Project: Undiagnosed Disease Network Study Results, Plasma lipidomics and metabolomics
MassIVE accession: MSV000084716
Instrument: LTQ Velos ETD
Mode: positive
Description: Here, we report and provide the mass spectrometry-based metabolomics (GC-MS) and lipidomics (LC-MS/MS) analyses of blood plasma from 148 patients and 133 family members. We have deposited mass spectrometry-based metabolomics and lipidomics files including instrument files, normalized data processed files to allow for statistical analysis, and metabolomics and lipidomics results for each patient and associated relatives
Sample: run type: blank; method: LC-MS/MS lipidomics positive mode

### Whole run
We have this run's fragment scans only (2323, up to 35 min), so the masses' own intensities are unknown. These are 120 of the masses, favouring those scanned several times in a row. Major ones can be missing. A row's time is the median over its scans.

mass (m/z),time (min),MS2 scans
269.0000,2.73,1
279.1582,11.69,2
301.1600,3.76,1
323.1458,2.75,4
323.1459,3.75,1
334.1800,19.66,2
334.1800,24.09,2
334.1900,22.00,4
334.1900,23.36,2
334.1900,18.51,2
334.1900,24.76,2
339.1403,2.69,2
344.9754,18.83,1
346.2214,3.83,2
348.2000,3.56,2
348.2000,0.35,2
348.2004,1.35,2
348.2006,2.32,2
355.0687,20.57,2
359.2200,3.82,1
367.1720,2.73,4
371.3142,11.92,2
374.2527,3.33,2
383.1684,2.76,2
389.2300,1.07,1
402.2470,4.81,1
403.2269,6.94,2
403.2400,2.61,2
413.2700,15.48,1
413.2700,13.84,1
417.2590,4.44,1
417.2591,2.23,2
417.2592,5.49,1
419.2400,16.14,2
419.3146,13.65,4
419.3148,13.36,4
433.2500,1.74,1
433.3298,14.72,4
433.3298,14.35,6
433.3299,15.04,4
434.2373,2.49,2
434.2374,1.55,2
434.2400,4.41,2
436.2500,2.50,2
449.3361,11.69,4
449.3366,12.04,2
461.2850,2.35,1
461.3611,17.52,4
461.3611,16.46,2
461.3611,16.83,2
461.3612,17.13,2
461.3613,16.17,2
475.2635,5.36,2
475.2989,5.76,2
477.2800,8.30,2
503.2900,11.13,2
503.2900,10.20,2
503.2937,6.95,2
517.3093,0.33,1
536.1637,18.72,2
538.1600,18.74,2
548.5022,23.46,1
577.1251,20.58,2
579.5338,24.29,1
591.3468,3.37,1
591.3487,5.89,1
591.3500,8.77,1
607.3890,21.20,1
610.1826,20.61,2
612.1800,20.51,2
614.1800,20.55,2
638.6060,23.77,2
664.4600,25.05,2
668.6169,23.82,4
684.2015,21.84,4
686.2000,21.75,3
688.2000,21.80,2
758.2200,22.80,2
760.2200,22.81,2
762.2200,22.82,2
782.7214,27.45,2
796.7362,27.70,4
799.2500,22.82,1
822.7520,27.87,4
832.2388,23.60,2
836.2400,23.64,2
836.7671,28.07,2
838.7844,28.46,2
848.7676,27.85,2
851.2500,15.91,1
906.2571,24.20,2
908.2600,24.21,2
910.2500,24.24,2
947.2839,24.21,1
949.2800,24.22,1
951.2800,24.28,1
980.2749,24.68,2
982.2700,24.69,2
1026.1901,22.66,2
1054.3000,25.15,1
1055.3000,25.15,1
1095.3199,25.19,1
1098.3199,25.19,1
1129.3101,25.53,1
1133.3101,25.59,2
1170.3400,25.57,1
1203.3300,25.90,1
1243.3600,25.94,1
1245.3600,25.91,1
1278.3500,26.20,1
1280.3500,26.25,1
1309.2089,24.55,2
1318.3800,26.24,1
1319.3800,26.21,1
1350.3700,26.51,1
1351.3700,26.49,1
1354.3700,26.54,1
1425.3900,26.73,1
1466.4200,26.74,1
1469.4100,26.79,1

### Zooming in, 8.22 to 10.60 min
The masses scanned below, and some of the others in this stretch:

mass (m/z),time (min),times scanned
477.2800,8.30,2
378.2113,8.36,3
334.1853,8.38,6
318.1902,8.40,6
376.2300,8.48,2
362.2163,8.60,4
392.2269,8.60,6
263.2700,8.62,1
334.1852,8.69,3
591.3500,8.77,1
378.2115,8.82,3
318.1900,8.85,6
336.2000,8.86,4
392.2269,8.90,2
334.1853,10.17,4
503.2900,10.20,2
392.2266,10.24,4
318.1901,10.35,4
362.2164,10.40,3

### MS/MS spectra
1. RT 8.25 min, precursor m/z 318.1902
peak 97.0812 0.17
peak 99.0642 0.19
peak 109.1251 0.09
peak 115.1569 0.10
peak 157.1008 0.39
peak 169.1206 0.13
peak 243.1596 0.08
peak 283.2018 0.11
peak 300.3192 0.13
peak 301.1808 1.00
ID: Composition C15H28NO6+; not identified further. A better scan would help confirm this. Some main peaks are unassigned, so the spectrum may be mixed.

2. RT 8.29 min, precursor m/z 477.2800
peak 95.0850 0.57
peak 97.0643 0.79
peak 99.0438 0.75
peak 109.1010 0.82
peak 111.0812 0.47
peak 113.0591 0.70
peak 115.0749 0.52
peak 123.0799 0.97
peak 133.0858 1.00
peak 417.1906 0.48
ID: Ranked ion formulas (unconfirmed): C22H41N2O9+ 0.22. By mass alone: 133.0858 C6H13O3+, 123.0799 C8H11O+, 109.1010 C8H13+, 99.0438 C5H7O2+, 97.0643 C6H9O+.

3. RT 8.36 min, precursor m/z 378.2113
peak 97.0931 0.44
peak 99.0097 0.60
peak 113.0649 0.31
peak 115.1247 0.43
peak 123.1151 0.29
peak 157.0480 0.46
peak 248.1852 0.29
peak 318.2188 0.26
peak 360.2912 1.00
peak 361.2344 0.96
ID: No annotation.

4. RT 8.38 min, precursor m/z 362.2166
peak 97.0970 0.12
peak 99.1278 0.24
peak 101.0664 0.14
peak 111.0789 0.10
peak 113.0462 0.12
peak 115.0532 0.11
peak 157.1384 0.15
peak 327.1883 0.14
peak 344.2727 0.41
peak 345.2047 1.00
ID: Composition C17H32NO7+; not identified further. A better scan would help confirm this. Some main peaks are unassigned, so the spectrum may be mixed.

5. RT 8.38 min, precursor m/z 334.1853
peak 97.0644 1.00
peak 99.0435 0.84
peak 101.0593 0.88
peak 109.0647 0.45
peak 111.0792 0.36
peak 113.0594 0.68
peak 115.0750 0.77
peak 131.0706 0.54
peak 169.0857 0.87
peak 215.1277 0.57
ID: Tentative composition C15H28NO7+. The call may need more than this one scan.

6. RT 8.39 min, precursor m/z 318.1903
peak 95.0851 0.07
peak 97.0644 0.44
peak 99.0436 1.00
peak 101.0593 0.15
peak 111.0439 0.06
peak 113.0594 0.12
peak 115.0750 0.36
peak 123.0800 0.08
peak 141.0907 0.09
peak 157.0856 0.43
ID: Likely formula C15H24O6 ([M+NH4]+, ion C15H28NO6+).
Structure candidates for C15H24O6 [M+NH4]+, most likely first: CC=COC1C(C2COC(C)(C)O2)OC2OC(C)(C)OC21: 0.11 | none of these: 0.89

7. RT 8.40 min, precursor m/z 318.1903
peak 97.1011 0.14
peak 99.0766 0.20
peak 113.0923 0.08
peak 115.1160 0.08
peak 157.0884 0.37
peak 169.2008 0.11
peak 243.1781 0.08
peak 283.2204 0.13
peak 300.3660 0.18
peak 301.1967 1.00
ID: Composition C15H28NO6+; not identified further. A better scan would help confirm this. Some main peaks are unassigned, so the spectrum may be mixed.

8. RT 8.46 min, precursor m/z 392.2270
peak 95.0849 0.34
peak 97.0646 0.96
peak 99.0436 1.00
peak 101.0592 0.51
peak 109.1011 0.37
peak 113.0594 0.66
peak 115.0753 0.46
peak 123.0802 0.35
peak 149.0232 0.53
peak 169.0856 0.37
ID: Tentative composition C18H34NO8+. A better scan would help confirm this.

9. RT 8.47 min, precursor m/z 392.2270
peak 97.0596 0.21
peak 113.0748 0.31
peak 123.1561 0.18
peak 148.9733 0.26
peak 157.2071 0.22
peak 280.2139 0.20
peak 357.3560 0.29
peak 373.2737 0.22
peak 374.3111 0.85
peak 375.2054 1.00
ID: Tentative composition C18H34NO8+. A better scan would help confirm this.

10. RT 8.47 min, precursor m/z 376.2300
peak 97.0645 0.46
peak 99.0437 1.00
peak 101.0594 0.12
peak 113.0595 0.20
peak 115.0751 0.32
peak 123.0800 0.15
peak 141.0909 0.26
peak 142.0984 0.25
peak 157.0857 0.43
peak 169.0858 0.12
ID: Ranked ion formulas (unconfirmed): C16H35NNaO7+ 0.74. The first would be C16H35NO7 as [M+Na]+. Under C16H35NNaO7+: fragments: 99.0437 C5H7O2+, 97.0645 C6H9O+.

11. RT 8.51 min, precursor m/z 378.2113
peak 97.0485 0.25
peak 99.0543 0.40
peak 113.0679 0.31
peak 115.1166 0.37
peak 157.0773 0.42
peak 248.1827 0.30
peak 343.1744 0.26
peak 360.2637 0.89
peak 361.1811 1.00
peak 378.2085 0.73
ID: Tentative composition C17H32NO8+. A better scan would help confirm this.

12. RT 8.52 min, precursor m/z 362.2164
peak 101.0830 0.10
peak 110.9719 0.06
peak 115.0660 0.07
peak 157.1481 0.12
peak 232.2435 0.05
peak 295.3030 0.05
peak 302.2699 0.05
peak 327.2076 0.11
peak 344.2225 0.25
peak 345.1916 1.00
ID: Composition C17H32NO7+; not identified further. A better scan would help confirm this.

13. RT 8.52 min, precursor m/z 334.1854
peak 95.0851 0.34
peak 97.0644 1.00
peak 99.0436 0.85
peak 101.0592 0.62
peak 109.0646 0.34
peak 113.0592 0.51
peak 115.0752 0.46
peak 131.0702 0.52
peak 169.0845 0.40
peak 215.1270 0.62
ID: Tentative composition C15H28NO7+. The call may need more than this one scan.

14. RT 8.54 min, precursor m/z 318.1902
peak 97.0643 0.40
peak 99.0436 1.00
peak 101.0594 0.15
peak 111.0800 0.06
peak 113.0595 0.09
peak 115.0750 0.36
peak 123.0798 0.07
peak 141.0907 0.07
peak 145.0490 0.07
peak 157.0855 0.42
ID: Fragment formulas: 157.0855 C8H13O3+, 115.0750 C6H11O2+, 113.0595 C6H9O2+, 101.0594 C5H9O2+, 99.0436 C5H7O2+, 97.0643 C6H9O+. Likely formula C15H24O6 ([M+NH4]+, ion C15H28NO6+).
Structure candidates for C15H24O6 [M+NH4]+, most likely first: CC=COC1C(C2COC(C)(C)O2)OC2OC(C)(C)OC21: 0.11 | none of these: 0.89

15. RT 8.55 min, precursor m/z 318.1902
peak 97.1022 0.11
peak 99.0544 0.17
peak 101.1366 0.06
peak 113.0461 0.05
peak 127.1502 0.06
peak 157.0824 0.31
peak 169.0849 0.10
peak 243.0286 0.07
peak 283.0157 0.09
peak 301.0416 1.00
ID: Composition C15H28NO6+; not identified further. A better scan would help confirm this. Some main peaks are unassigned, so the spectrum may be mixed.

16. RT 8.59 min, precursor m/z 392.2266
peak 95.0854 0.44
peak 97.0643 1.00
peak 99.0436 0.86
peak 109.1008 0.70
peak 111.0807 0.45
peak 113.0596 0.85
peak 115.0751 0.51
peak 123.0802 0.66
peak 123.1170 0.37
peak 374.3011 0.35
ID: Tentative composition C18H34NO8+. A better scan would help confirm this.

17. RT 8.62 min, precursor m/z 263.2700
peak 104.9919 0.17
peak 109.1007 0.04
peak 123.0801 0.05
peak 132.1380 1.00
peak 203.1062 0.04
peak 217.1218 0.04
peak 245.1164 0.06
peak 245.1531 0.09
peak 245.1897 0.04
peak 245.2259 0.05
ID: Tentative composition C14H35N2O2+.

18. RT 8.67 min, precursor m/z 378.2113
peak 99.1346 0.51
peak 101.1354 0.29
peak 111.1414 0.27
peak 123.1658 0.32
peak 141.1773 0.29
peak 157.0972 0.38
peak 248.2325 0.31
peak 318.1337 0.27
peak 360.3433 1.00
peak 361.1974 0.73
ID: Tentative composition C17H32NO8+. A better scan would help confirm this. Some main peaks are unassigned, so the spectrum may be mixed.

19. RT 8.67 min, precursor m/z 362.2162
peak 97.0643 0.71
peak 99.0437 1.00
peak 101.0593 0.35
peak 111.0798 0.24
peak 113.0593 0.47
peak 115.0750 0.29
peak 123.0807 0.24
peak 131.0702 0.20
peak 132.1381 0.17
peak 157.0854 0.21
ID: Assigned product ions: 99.0437 C5H7O2+, 97.0643 C6H9O+. Likely formula C17H28O7 ([M+NH4]+, ion C17H32NO7+).

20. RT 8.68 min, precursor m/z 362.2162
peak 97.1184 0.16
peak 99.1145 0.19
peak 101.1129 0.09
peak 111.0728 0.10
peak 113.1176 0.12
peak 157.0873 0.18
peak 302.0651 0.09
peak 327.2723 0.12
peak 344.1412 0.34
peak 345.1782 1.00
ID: Composition C17H32NO7+; not identified further. A better scan would help confirm this.

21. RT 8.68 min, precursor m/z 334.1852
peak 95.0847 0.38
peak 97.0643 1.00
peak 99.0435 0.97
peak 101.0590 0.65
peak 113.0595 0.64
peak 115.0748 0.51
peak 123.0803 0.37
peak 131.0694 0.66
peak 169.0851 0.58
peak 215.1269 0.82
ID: Tentative composition C15H28NO7+. The call may need more than this one scan.

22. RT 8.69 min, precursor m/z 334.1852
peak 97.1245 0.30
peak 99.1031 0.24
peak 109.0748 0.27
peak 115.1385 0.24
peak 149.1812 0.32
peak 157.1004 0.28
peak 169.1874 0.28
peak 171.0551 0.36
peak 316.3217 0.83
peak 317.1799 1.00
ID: No annotation.

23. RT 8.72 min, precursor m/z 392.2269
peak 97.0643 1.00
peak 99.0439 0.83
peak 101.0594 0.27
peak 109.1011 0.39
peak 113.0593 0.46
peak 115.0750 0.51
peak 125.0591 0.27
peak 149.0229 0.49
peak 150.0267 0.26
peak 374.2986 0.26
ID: Tentative composition C18H34NO8+. A better scan would help confirm this.

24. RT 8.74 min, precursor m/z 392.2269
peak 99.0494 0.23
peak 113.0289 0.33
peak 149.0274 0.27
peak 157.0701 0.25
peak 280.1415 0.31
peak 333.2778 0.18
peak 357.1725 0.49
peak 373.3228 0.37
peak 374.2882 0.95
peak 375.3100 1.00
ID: Tentative composition C18H34NO8+. A better scan would help confirm this. Some main peaks are unassigned, so the spectrum may be mixed.

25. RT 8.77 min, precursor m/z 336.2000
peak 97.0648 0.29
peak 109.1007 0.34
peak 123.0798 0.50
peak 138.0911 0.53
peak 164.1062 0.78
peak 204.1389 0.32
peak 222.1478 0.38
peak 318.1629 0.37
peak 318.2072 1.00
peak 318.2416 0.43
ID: By mass alone: 164.1062 C10H14NO+, 138.0911 C8H12NO+, 123.0798 C8H11O+, 109.1007 C8H13+, 97.0648 C6H9O+.

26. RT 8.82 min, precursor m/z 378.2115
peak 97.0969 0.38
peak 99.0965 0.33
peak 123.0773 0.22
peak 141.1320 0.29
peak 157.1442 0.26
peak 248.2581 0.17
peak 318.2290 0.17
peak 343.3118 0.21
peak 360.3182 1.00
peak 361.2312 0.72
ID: Tentative composition C17H32NO8+. A better scan would help confirm this. Some main peaks are unassigned, so the spectrum may be mixed.

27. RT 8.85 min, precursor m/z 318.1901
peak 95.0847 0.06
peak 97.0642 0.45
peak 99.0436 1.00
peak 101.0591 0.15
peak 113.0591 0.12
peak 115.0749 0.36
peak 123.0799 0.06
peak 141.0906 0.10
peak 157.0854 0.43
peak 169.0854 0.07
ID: Assigned ions: 157.0854 C8H13O3+, 99.0436 C5H7O2+, 97.0642 C6H9O+. Likely formula C15H24O6 ([M+NH4]+, ion C15H28NO6+).
Structure candidates for C15H24O6 [M+NH4]+, most likely first: CC=COC1C(C2COC(C)(C)O2)OC2OC(C)(C)OC21: 0.11 | none of these: 0.89

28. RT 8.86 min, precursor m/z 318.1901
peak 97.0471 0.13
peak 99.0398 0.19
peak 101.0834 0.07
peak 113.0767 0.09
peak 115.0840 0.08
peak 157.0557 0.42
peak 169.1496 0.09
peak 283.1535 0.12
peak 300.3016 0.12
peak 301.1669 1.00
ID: Composition C15H28NO6+; not identified further. A better scan would help confirm this.

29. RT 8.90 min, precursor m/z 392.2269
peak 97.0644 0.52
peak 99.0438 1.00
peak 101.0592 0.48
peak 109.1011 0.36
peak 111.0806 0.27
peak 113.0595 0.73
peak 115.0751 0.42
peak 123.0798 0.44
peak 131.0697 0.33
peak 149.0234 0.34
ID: Tentative composition C18H34NO8+.

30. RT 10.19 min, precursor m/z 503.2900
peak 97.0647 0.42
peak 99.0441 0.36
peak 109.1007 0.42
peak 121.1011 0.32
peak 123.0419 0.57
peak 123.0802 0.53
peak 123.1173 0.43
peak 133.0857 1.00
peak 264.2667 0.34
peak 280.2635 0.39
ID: By mass alone: 133.0857 C6H13O3+, 123.0802 C8H11O+, 109.1007 C8H13+, 99.0441 C5H7O2+, 97.0647 C6H9O+.

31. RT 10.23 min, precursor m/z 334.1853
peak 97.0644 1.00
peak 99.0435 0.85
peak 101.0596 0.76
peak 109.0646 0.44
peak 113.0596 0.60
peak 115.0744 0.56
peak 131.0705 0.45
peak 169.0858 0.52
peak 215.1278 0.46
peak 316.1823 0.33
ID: Likely formula C15H24O7 ([M+NH4]+, ion C15H28NO7+). A better scan would help confirm this.

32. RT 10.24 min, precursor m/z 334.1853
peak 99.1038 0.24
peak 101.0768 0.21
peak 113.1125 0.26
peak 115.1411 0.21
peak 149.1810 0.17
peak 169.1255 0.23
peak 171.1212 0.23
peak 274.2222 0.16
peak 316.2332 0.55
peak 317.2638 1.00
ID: Composition C15H28NO7+; not identified further. A better scan would help confirm this. Some main peaks are unassigned, so the spectrum may be mixed.

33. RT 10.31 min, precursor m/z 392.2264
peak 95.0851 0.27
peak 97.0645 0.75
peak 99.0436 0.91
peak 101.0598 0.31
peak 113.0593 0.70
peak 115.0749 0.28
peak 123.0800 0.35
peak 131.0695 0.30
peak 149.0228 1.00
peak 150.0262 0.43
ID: By mass alone: 123.0800 C8H11O+, 113.0593 C6H9O2+, 101.0598 C5H9O2+, 99.0436 C5H7O2+, 97.0645 C6H9O+.

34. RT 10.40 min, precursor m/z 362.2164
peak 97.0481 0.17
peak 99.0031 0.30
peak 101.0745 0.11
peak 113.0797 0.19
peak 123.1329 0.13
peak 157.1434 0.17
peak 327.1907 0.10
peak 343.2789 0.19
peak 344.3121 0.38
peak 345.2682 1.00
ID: Tentative composition C17H32NO7+. A better scan would help confirm this.

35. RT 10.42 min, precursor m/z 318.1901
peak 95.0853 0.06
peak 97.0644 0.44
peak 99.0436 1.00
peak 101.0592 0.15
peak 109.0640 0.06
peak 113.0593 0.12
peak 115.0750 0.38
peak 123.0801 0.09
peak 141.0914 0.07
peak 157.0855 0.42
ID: Likely formula C15H24O6 ([M+NH4]+, ion C15H28NO6+).
Structure candidates for C15H24O6 [M+NH4]+, most likely first: CC=COC1C(C2COC(C)(C)O2)OC2OC(C)(C)OC21: 0.11 | none of these: 0.89

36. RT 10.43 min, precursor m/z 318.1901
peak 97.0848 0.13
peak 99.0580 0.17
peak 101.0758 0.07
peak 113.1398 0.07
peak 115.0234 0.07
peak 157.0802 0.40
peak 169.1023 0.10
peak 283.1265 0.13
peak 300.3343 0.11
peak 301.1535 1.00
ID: Composition C15H28NO6+; not identified further. A better scan would help confirm this.

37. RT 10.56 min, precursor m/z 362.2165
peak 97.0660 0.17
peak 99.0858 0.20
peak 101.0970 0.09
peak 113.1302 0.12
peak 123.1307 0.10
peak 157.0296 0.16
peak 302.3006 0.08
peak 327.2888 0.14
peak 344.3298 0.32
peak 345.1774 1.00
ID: Composition C17H32NO7+; not identified further. A better scan would help confirm this.

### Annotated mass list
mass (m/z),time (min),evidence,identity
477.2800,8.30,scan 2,unassigned
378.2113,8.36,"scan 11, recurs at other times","tentatively C17H32NO8+ (perhaps background, or a peak's tail)"
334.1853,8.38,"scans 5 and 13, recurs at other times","tentatively C15H28NO7+ (perhaps background, or a peak's tail)"
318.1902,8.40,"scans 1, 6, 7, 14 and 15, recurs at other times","probably C15H24O6 [M+NH4]+ (perhaps background, or a peak's tail)"
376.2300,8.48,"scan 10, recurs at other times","unassigned (perhaps background, or a peak's tail)"
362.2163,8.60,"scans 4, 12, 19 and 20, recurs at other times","probably C17H28O7 [M+NH4]+ (perhaps background, or a peak's tail)"
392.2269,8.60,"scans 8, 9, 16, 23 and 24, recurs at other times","tentatively C18H34NO8+ (perhaps background, or a peak's tail)"
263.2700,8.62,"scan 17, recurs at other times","tentatively C14H35N2O2+ (perhaps background, or a peak's tail)"
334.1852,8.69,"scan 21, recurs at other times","tentatively C15H28NO7+ (perhaps background, or a peak's tail)"
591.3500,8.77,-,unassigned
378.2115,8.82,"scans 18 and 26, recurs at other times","tentatively C17H32NO8+ (the spectrum may be mixed) (perhaps background, or a peak's tail)"
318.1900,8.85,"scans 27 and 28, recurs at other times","probably C15H24O6 [M+NH4]+ (perhaps background, or a peak's tail)"
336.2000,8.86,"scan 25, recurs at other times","unassigned (perhaps background, or a peak's tail)"
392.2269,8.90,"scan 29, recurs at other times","tentatively C18H34NO8+ (perhaps background, or a peak's tail)"
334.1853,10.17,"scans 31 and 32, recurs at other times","probably C15H24O7 [M+NH4]+ (perhaps background, or a peak's tail)"
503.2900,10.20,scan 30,unassigned
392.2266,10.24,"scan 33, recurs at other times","unassigned (perhaps background, or a peak's tail)"
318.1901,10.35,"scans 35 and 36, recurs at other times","probably C15H24O6 [M+NH4]+ (perhaps background, or a peak's tail)"
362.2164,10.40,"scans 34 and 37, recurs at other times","tentatively C17H32NO7+ (perhaps background, or a peak's tail)"